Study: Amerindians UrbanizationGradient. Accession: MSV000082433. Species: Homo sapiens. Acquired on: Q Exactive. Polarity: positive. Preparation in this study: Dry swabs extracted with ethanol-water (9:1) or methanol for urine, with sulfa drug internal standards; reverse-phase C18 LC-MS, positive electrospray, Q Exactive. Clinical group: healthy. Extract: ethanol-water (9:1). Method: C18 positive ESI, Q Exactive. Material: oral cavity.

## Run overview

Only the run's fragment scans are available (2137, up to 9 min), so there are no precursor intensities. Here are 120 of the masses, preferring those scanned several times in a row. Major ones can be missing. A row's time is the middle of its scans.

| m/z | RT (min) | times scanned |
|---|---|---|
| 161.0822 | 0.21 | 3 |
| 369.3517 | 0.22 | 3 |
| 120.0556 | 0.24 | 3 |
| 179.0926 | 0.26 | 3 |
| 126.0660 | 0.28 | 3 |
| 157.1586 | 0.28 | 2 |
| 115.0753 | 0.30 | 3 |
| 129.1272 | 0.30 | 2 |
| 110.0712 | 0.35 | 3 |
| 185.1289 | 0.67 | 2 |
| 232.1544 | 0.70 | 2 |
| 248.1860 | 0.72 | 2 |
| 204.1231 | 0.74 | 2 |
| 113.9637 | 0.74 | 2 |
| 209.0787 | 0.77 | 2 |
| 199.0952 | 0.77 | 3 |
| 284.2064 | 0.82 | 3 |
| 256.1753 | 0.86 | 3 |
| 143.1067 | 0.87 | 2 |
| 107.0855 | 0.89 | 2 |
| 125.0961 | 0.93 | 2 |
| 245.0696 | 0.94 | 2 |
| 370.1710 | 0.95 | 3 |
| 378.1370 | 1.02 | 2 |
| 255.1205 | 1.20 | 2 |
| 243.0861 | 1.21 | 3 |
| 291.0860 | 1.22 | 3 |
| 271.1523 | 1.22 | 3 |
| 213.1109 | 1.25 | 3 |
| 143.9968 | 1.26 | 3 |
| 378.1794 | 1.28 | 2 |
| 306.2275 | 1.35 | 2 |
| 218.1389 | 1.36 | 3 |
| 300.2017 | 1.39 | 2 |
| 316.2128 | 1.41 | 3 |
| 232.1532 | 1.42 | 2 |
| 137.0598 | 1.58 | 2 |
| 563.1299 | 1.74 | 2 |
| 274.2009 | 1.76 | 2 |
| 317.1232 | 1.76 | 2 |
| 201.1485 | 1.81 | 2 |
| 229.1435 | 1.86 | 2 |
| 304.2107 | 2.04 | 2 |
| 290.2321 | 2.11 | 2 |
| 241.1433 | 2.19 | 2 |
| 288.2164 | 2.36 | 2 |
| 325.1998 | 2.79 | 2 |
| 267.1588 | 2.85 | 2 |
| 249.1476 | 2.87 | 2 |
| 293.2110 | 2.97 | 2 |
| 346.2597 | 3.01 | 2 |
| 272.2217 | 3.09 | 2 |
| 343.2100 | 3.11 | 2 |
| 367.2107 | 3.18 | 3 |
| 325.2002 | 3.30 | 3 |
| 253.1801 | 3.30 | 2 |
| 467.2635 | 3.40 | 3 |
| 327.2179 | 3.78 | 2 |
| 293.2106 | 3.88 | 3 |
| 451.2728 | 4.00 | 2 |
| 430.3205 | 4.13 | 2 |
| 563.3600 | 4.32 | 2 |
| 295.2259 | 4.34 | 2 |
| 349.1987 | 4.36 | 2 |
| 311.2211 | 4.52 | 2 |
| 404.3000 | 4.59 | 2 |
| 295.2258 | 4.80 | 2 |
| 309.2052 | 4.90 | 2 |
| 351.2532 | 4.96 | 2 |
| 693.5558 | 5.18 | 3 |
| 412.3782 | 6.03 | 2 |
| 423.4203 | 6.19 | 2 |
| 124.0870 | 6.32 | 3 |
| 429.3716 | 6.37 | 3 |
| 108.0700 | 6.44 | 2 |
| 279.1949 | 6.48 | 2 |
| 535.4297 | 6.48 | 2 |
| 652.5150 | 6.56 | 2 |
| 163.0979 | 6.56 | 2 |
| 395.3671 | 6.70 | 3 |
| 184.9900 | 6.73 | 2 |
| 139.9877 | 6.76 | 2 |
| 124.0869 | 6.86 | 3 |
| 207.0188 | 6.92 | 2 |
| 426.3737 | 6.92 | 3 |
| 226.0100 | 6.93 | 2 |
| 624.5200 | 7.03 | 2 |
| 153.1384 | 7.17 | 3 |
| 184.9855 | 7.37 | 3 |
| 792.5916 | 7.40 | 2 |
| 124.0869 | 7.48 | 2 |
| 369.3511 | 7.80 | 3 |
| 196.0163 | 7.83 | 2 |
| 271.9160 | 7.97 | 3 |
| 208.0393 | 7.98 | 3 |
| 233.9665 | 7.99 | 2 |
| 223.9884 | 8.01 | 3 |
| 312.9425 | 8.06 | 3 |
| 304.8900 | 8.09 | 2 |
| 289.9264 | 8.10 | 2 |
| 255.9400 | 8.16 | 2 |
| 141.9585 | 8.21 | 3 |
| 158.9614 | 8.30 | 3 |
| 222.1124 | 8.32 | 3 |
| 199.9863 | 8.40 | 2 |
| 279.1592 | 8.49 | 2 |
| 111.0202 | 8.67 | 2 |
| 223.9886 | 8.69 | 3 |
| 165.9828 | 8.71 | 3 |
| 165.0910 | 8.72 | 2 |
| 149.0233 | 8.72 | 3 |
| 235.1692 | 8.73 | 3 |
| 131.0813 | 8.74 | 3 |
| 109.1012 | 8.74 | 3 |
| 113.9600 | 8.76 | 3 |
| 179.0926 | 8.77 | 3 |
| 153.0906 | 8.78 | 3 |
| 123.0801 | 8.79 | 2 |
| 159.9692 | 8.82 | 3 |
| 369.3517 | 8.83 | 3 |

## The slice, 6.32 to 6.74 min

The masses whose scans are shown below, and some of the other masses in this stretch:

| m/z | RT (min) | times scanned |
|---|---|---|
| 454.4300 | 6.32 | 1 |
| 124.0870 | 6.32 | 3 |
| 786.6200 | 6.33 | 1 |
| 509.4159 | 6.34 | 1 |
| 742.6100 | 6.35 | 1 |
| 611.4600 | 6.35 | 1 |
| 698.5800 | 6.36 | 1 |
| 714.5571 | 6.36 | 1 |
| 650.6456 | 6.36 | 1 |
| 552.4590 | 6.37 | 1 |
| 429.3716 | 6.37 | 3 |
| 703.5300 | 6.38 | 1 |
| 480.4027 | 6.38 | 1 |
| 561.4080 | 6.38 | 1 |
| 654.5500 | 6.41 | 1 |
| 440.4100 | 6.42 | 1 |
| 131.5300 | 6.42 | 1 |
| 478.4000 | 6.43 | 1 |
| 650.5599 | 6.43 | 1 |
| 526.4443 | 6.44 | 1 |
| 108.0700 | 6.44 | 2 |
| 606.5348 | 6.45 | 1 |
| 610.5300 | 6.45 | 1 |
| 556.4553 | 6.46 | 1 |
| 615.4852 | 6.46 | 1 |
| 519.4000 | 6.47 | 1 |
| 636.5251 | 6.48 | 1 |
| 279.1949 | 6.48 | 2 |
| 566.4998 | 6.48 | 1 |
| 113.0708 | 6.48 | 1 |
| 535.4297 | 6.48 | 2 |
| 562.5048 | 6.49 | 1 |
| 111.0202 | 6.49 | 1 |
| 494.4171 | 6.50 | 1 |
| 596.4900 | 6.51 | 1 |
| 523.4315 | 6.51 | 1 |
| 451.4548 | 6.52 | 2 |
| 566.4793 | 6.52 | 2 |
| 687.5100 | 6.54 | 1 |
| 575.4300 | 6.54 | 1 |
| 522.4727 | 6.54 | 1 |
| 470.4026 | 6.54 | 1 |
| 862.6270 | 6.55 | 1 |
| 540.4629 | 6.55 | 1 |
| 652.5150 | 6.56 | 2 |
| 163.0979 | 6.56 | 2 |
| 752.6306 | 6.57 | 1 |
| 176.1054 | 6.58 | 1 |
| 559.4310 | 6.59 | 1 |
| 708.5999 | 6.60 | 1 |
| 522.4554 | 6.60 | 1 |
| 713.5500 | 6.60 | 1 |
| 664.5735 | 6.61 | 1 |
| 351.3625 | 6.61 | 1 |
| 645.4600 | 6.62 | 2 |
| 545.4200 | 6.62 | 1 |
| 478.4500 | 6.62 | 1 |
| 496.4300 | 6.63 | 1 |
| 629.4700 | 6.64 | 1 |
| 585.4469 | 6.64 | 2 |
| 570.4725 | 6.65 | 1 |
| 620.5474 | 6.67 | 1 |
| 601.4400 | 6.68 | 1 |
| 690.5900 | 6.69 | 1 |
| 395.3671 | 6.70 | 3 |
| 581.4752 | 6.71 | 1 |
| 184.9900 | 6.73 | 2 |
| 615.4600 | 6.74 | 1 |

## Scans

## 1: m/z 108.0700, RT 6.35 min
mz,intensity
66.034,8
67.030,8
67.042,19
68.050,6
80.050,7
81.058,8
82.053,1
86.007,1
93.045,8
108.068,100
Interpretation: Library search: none. Formula: undetermined. Fragments with one fitting formula: 93.045 C5H5N2+, 80.050 C5H6N+, 68.050 C4H6N+, 67.030 C3H3N2+, 66.034 C4H4N+.

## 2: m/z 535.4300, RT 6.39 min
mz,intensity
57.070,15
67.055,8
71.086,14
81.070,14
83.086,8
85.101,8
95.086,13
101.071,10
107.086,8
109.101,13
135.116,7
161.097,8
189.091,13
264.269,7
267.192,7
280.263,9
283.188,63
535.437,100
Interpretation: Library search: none. Tentative formulas, best first: C28H59N2O7+, score 0.15. Fragments with one fitting formula: 109.101 C8H13+, 107.086 C8H11+, 101.071 C4H9N2O+, 95.086 C7H11+, 85.101 C6H13+, 83.086 C6H11+, 81.070 C6H9+, 71.086 C5H11+, 67.055 C5H7+, 57.070 C4H9+.

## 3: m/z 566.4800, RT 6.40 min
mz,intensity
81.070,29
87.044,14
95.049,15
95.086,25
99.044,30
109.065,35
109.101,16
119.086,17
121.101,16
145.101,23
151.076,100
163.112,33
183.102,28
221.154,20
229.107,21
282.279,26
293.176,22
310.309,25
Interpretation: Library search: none. Tentative formulas, best first: C34H64NO5+, score 0.54. The first would be C34H60O5 as [M+NH4]+. Under C34H64NO5+: assigned ions: 310.309 C20H40NO+, 293.176 C17H25O4+, 282.279 C18H36NO+, 229.107 C11H17O5+, 221.154 C14H21O2+, 183.102 C10H15O3+, 163.112 C11H15O+, 151.076 C9H11O2+, 145.101 C11H13+, 119.086 C9H11+, 109.101 C8H13+, 109.065 C7H9O+, 99.044 C5H7O2+, 95.086 C7H11+, 95.049 C6H7O+, 87.044 C4H7O2+, 81.070 C6H9+.

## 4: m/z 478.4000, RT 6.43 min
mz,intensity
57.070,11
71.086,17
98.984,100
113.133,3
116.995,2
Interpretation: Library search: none. Formula: undetermined. Fragments with one fitting formula: 71.086 C5H11+, 57.070 C4H9+.

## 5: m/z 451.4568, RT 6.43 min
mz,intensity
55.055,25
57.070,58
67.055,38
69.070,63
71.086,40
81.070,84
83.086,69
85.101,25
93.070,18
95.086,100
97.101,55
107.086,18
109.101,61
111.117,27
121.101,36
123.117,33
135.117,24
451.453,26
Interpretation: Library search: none. Formula: undetermined. Fragments with one fitting formula: 123.117 C9H15+, 111.117 C8H15+, 109.101 C8H13+, 107.086 C8H11+, 97.101 C7H13+, 95.086 C7H11+, 93.070 C7H9+, 85.101 C6H13+, 83.086 C6H11+, 81.070 C6H9+, 71.086 C5H11+, 69.070 C5H9+, 67.055 C5H7+, 57.070 C4H9+, 55.055 C4H7+.

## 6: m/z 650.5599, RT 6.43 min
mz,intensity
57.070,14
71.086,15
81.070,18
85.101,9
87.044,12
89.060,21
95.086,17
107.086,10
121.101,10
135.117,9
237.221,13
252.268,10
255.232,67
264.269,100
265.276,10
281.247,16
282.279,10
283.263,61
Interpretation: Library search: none. Formula: undetermined. Fragments with one fitting formula: 107.086 C8H11+, 95.086 C7H11+, 89.060 C4H9O2+, 87.044 C4H7O2+, 85.101 C6H13+, 81.070 C6H9+, 71.086 C5H11+, 57.070 C4H9+. Possible markers: 89.060 (polyethylene glycol unit).

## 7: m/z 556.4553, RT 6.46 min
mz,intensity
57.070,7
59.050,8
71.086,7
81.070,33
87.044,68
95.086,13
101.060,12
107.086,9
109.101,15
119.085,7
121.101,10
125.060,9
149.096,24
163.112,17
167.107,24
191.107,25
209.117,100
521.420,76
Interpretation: Likely formula C32H58O6 ([M+NH4]+, ion C32H62NO6+).
Assigned peaks: m/z 521.420 C32H57O5+ loss of H2O + NH3 | m/z 209.117 C12H17O3+ | m/z 191.107 C12H15O2+ | m/z 167.107 C10H15O2+ | m/z 163.112 C11H15O+ | m/z 149.096 C10H13O+ | m/z 125.060 C7H9O2+ | m/z 119.085 C9H11+ | m/z 109.101 C8H13+ | m/z 107.086 C8H11+ | m/z 101.060 C5H9O2+ | m/z 95.086 C7H11+ | m/z 87.044 C4H7O2+ | m/z 81.070 C6H9+ | m/z 71.086 C5H11+ | m/z 59.050 C3H7O+ | m/z 57.070 C4H9+

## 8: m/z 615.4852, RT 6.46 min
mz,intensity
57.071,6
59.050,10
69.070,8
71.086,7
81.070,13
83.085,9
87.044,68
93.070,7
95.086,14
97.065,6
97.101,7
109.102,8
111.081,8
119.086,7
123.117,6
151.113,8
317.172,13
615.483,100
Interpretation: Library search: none. Tentative formulas, best first: C35H67O8+, score 0.37; C36H63N4O4+, score 0.14. Fragments with one fitting formula: 151.113 C10H15O+, 123.117 C9H15+, 119.086 C9H11+, 111.081 C7H11O+, 109.102 C8H13+, 97.101 C7H13+, 97.065 C6H9O+, 95.086 C7H11+, 93.070 C7H9+, 87.044 C4H7O2+, 83.085 C6H11+, 81.070 C6H9+, 71.086 C5H11+, 69.070 C5H9+, 59.050 C3H7O+, 57.071 C4H9+.

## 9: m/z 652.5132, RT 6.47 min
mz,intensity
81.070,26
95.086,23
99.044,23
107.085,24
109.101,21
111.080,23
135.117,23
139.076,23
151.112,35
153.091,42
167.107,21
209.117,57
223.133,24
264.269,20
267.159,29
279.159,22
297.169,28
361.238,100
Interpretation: Best ion formula, uncertain: C38H70NO7+.
Assigned peaks: m/z 297.169 C16H25O5+ | m/z 279.159 C16H23O4+ | m/z 267.159 C15H23O4+ | m/z 264.269 C18H34N+ | m/z 223.133 C13H19O3+ | m/z 209.117 C12H17O3+ | m/z 167.107 C10H15O2+ | m/z 153.091 C9H13O2+ | m/z 151.112 C10H15O+ | m/z 139.076 C8H11O2+ | m/z 111.080 C7H11O+ | m/z 109.101 C8H13+ | m/z 107.085 C8H11+ | m/z 99.044 C5H7O2+ | m/z 95.086 C7H11+ | m/z 81.070 C6H9+

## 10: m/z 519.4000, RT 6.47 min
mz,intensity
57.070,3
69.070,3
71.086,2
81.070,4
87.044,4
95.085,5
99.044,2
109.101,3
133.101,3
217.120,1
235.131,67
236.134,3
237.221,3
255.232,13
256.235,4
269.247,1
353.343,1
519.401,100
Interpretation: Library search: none. Formula: undetermined. Fragments with one fitting formula: 95.085 C7H11+, 87.044 C4H7O2+, 81.070 C6H9+.

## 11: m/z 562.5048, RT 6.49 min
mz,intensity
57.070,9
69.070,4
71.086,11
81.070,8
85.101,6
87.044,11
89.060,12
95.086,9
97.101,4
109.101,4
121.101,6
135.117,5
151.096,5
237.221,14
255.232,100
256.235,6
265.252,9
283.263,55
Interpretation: Best ion formula, uncertain: C32H68NO6+.
Assigned peaks: m/z 283.263 C18H35O2+ | m/z 265.252 C18H33O+ | m/z 255.232 C16H31O2+ | m/z 237.221 C16H29O+ | m/z 151.096 C6H15O4+ | m/z 109.101 C8H13+ | m/z 97.101 C7H13+ | m/z 95.086 C7H11+ | m/z 87.044 C4H7O2+ | m/z 85.101 C6H13+ | m/z 81.070 C6H9+ | m/z 71.086 C5H11+ | m/z 69.070 C5H9+ | m/z 57.070 C4H9+

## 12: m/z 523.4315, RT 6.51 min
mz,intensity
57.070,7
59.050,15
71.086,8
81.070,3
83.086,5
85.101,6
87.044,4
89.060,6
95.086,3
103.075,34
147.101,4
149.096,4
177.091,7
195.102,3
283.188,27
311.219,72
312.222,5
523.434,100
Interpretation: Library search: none. Formula: undetermined. Fragments with one fitting formula: 149.096 C10H13O+, 89.060 C4H9O2+, 87.044 C4H7O2+, 85.101 C6H13+, 83.086 C6H11+, 71.086 C5H11+, 59.050 C3H7O+, 57.070 C4H9+.

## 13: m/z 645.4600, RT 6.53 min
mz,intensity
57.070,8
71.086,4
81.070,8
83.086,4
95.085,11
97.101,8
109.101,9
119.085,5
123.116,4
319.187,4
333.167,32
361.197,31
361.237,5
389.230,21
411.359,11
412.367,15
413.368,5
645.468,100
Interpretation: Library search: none. Formula: undetermined. Fragments with one fitting formula: 123.116 C9H15+, 119.085 C9H11+, 109.101 C8H13+, 97.101 C7H13+, 95.085 C7H11+, 83.086 C6H11+, 81.070 C6H9+, 71.086 C5H11+, 57.070 C4H9+.

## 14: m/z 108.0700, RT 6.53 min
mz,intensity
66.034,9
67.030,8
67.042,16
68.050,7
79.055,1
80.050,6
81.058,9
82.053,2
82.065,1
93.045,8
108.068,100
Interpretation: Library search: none. Formula: undetermined. Fragments with one fitting formula: 93.045 C5H5N2+, 80.050 C5H6N+, 68.050 C4H6N+, 67.030 C3H3N2+, 66.034 C4H4N+.

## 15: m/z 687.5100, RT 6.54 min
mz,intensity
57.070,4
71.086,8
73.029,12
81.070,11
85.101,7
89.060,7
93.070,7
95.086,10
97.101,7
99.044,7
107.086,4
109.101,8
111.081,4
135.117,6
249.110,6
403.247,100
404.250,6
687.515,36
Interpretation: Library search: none. Tentative formulas, best first: C42H72O5P+, score 0.17. Fragments with one fitting formula: 109.101 C8H13+, 99.044 C5H7O2+, 97.101 C7H13+, 95.086 C7H11+, 93.070 C7H9+, 89.060 C4H9O2+, 85.101 C6H13+, 81.070 C6H9+, 73.029 C3H5O2+, 71.086 C5H11+.

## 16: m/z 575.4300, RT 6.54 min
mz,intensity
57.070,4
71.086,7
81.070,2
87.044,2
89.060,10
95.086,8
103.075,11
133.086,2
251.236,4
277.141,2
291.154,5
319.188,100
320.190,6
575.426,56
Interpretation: Best ion formula, uncertain: C33H60NaO6+.
Assigned peaks: m/z 575.426 C33H60NaO6+ (precursor) | m/z 319.188 C17H28NaO4+ | m/z 103.075 C5H11O2+ | m/z 95.086 C7H11+ | m/z 71.086 C5H11+

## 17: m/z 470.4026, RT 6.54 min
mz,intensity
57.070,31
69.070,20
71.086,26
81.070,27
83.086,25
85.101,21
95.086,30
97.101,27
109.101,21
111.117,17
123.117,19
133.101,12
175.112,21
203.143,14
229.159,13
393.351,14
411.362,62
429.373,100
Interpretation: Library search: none. Formula: undetermined. Fragments with one fitting formula: 123.117 C9H15+, 111.117 C8H15+, 109.101 C8H13+, 97.101 C7H13+, 95.086 C7H11+, 85.101 C6H13+, 83.086 C6H11+, 81.070 C6H9+, 71.086 C5H11+, 69.070 C5H9+, 57.070 C4H9+.

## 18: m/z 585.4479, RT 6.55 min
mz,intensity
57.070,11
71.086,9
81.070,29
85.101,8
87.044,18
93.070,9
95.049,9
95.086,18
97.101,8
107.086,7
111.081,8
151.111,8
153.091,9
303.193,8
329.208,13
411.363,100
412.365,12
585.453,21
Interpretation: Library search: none. Tentative formulas, best first: C32H61N2O7+, score 0.26. Fragments with one fitting formula: 107.086 C8H11+, 97.101 C7H13+, 95.086 C7H11+, 93.070 C7H9+, 87.044 C4H7O2+, 85.101 C6H13+, 81.070 C6H9+, 71.086 C5H11+, 57.070 C4H9+.

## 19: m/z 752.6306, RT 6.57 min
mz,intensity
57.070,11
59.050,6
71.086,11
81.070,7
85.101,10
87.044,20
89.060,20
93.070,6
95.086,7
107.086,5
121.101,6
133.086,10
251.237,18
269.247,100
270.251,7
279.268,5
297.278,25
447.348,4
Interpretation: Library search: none. Formula: undetermined. Fragments with one fitting formula: 107.086 C8H11+, 95.086 C7H11+, 93.070 C7H9+, 89.060 C4H9O2+, 87.044 C4H7O2+, 85.101 C6H13+, 81.070 C6H9+, 71.086 C5H11+, 59.050 C3H7O+, 57.070 C4H9+. Possible markers: 89.060 (polyethylene glycol unit).

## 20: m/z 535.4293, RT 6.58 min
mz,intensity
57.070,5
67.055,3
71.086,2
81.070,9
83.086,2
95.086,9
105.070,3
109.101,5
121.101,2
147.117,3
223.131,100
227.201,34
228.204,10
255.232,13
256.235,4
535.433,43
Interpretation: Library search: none. Formula: undetermined. Fragments with one fitting formula: 95.086 C7H11+, 81.070 C6H9+.

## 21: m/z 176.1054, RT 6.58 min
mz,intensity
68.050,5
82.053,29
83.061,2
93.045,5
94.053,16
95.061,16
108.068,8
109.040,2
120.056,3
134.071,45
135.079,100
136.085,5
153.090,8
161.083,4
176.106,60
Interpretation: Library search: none. Formula: undetermined. Fragments with one fitting formula: 134.071 C7H8N3+.

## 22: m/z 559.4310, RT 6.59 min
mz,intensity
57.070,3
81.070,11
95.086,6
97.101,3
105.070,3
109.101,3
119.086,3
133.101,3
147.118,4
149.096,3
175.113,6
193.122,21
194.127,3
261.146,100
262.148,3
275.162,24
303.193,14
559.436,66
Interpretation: Best ion formula, uncertain: C33H60NaO5+. This scan alone may not settle the call.
Assigned peaks: m/z 559.436 C33H60NaO5+ (precursor) | m/z 303.193 C17H28NaO3+ | m/z 275.162 C15H24NaO3+ | m/z 261.146 C14H22NaO3+ | m/z 193.122 C12H17O2+ | m/z 175.113 C12H15O+ | m/z 95.086 C7H11+ | m/z 81.070 C6H9+

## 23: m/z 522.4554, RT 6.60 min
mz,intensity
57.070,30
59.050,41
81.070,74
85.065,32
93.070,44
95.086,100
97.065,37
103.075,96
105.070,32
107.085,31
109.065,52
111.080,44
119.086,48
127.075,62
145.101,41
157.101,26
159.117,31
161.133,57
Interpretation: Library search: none. Formula: undetermined. Fragments with one fitting formula: 161.133 C12H17+, 159.117 C12H15+, 157.101 C12H13+, 145.101 C11H13+, 119.086 C9H11+, 109.065 C7H9O+, 107.085 C8H11+, 105.070 C8H9+, 95.086 C7H11+, 93.070 C7H9+, 85.065 C5H9O+, 81.070 C6H9+, 59.050 C3H7O+, 57.070 C4H9+.

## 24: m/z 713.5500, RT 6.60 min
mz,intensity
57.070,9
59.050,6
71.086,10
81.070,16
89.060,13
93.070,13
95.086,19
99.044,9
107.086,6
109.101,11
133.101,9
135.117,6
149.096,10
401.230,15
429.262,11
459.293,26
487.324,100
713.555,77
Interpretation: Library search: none. Formula: undetermined. Fragments with one fitting formula: 149.096 C10H13O+, 109.101 C8H13+, 107.086 C8H11+, 95.086 C7H11+, 93.070 C7H9+, 89.060 C4H9O2+, 81.070 C6H9+, 71.086 C5H11+, 59.050 C3H7O+, 57.070 C4H9+.

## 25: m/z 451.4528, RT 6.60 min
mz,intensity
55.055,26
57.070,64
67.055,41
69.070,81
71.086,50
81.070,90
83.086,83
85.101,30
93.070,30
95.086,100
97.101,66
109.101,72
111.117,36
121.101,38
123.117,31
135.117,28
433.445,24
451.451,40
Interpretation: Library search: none. Tentative formulas, best first: C30H59O2+, score 0.85. Under C30H59O2+: fragments: 123.117 C9H15+, 111.117 C8H15+, 109.101 C8H13+, 97.101 C7H13+, 95.086 C7H11+, 93.070 C7H9+, 85.101 C6H13+, 83.086 C6H11+, 81.070 C6H9+, 71.086 C5H11+, 69.070 C5H9+, 67.055 C5H7+, 57.070 C4H9+, 55.055 C4H7+.

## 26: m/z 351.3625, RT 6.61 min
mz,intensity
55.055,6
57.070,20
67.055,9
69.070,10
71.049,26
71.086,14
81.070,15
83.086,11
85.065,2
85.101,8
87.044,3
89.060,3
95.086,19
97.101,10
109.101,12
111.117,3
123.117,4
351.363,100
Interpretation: Best ion formula, uncertain: C24H47O+.
Assigned peaks: m/z 351.363 C24H47O+ (precursor) | m/z 123.117 C9H15+ | m/z 111.117 C8H15+ | m/z 109.101 C8H13+ | m/z 97.101 C7H13+ | m/z 95.086 C7H11+ | m/z 85.101 C6H13+ | m/z 85.065 C5H9O+ | m/z 83.086 C6H11+ | m/z 81.070 C6H9+ | m/z 71.086 C5H11+ | m/z 71.049 C4H7O+ | m/z 69.070 C5H9+ | m/z 67.055 C5H7+ | m/z 57.070 C4H9+ | m/z 55.055 C4H7+
Chance of each structure for C24H48O2 [M+H-H2O]+: 8% CCCCCCCCCCCCCCCCCCCCC(=O)CCCO (in silico) | 3% CCCCCCCCCCCCCCCCCCC(O)CC(=O)CCC (in silico) | 89% something else

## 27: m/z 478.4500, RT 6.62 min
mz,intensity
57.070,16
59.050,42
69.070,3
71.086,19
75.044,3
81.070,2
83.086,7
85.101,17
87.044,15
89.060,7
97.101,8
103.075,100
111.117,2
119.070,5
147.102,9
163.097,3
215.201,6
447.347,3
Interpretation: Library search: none. Formula: undetermined. Fragments with one fitting formula: 119.070 C5H11O3+, 97.101 C7H13+, 89.060 C4H9O2+, 87.044 C4H7O2+, 85.101 C6H13+, 83.086 C6H11+, 71.086 C5H11+, 59.050 C3H7O+, 57.070 C4H9+.

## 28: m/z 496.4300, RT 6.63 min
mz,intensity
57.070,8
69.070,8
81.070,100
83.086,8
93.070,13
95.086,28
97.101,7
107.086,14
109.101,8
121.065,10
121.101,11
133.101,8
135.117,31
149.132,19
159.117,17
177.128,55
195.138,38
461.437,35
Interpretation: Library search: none. Formula: undetermined. Fragments with one fitting formula: 159.117 C12H15+, 149.132 C11H17+, 121.065 C8H9O+, 109.101 C8H13+, 107.086 C8H11+, 97.101 C7H13+, 95.086 C7H11+, 93.070 C7H9+, 83.086 C6H11+, 81.070 C6H9+, 69.070 C5H9+, 57.070 C4H9+.

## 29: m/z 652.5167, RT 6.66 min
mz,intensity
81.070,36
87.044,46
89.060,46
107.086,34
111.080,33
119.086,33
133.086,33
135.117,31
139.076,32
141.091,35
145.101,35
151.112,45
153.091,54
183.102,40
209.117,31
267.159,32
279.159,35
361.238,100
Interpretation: Best ion formula, uncertain: C38H70NO7+. This scan alone may not settle the call.
Assigned peaks: m/z 279.159 C16H23O4+ | m/z 267.159 C15H23O4+ | m/z 209.117 C12H17O3+ | m/z 183.102 C10H15O3+ | m/z 153.091 C9H13O2+ | m/z 151.112 C10H15O+ | m/z 145.101 C11H13+ | m/z 141.091 C8H13O2+ | m/z 139.076 C8H11O2+ | m/z 119.086 C9H11+ | m/z 111.080 C7H11O+ | m/z 107.086 C8H11+ | m/z 87.044 C4H7O2+ | m/z 81.070 C6H9+

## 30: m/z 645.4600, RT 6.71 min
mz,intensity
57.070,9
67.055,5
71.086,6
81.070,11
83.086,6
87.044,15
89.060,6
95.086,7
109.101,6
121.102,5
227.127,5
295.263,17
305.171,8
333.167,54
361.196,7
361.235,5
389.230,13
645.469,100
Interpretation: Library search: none. Formula: undetermined. Fragments with one fitting formula: 109.101 C8H13+, 95.086 C7H11+, 89.060 C4H9O2+, 87.044 C4H7O2+, 83.086 C6H11+, 81.070 C6H9+, 71.086 C5H11+, 67.055 C5H7+, 57.070 C4H9+.

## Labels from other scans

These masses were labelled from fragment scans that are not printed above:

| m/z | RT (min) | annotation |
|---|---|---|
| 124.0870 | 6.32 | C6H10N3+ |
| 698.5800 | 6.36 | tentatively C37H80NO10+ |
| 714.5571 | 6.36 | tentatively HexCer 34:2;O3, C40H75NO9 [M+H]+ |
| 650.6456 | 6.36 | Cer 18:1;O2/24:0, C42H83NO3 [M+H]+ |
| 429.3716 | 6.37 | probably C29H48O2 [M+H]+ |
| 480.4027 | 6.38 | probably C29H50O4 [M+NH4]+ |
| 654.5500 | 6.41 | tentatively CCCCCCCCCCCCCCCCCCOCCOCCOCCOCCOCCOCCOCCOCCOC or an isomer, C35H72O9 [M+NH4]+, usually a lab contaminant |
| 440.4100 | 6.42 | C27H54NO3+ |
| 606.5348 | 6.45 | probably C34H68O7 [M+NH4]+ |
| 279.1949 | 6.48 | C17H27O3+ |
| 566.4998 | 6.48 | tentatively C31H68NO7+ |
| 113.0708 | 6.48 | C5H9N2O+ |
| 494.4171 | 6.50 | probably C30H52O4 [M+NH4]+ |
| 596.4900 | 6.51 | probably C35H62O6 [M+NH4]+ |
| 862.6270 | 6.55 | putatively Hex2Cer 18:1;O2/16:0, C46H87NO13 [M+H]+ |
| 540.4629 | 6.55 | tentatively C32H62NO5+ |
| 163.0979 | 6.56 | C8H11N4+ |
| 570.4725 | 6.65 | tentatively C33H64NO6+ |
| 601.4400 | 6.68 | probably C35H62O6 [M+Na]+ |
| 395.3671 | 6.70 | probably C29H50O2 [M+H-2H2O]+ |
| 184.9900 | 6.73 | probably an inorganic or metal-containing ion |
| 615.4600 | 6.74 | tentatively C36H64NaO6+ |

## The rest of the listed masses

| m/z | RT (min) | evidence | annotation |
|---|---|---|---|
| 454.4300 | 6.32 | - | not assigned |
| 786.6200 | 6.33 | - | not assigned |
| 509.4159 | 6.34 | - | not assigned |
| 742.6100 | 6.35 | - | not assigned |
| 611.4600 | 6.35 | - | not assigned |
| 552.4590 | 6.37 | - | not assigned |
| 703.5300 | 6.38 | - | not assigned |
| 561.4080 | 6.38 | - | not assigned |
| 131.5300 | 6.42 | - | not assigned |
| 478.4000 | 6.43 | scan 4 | not assigned |
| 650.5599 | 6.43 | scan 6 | not assigned |
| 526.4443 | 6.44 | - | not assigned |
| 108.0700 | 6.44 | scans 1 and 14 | not assigned |
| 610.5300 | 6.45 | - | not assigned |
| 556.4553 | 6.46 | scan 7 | probably C32H58O6 [M+NH4]+ |
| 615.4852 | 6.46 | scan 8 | not assigned |
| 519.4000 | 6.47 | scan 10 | not assigned |
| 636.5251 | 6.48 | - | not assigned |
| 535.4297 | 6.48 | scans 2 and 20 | not assigned |
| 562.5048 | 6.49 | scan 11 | tentatively C32H68NO6+ |
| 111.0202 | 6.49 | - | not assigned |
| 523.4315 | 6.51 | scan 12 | not assigned |
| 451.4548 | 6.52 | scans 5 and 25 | not assigned |
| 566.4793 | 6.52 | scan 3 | not assigned |
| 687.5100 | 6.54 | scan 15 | not assigned |
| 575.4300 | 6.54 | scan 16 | tentatively C33H60NaO6+ |
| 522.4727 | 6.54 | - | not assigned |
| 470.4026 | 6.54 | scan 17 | not assigned |
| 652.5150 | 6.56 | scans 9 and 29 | tentatively C38H70NO7+ |
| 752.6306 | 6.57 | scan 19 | not assigned |
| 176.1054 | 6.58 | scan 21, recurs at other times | not assigned (perhaps background, or a peak's tail) |
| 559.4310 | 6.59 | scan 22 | tentatively C33H60NaO5+ |
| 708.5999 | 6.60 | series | probably a PEG-type polymer or detergent, one of a series with steps of C2H4O |
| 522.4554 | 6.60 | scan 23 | not assigned |
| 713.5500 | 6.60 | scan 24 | not assigned |
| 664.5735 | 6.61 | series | probably a PEG-type polymer or detergent, one of a series with steps of C2H4O |
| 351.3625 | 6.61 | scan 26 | tentatively C24H47O+ |
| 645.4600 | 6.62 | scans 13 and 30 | not assigned |
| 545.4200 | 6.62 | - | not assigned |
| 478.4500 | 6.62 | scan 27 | not assigned |
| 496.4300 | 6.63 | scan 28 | not assigned |
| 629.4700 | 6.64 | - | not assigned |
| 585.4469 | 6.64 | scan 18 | not assigned |
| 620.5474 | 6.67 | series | probably a PEG-type polymer or detergent, one of a series with steps of C2H4O |
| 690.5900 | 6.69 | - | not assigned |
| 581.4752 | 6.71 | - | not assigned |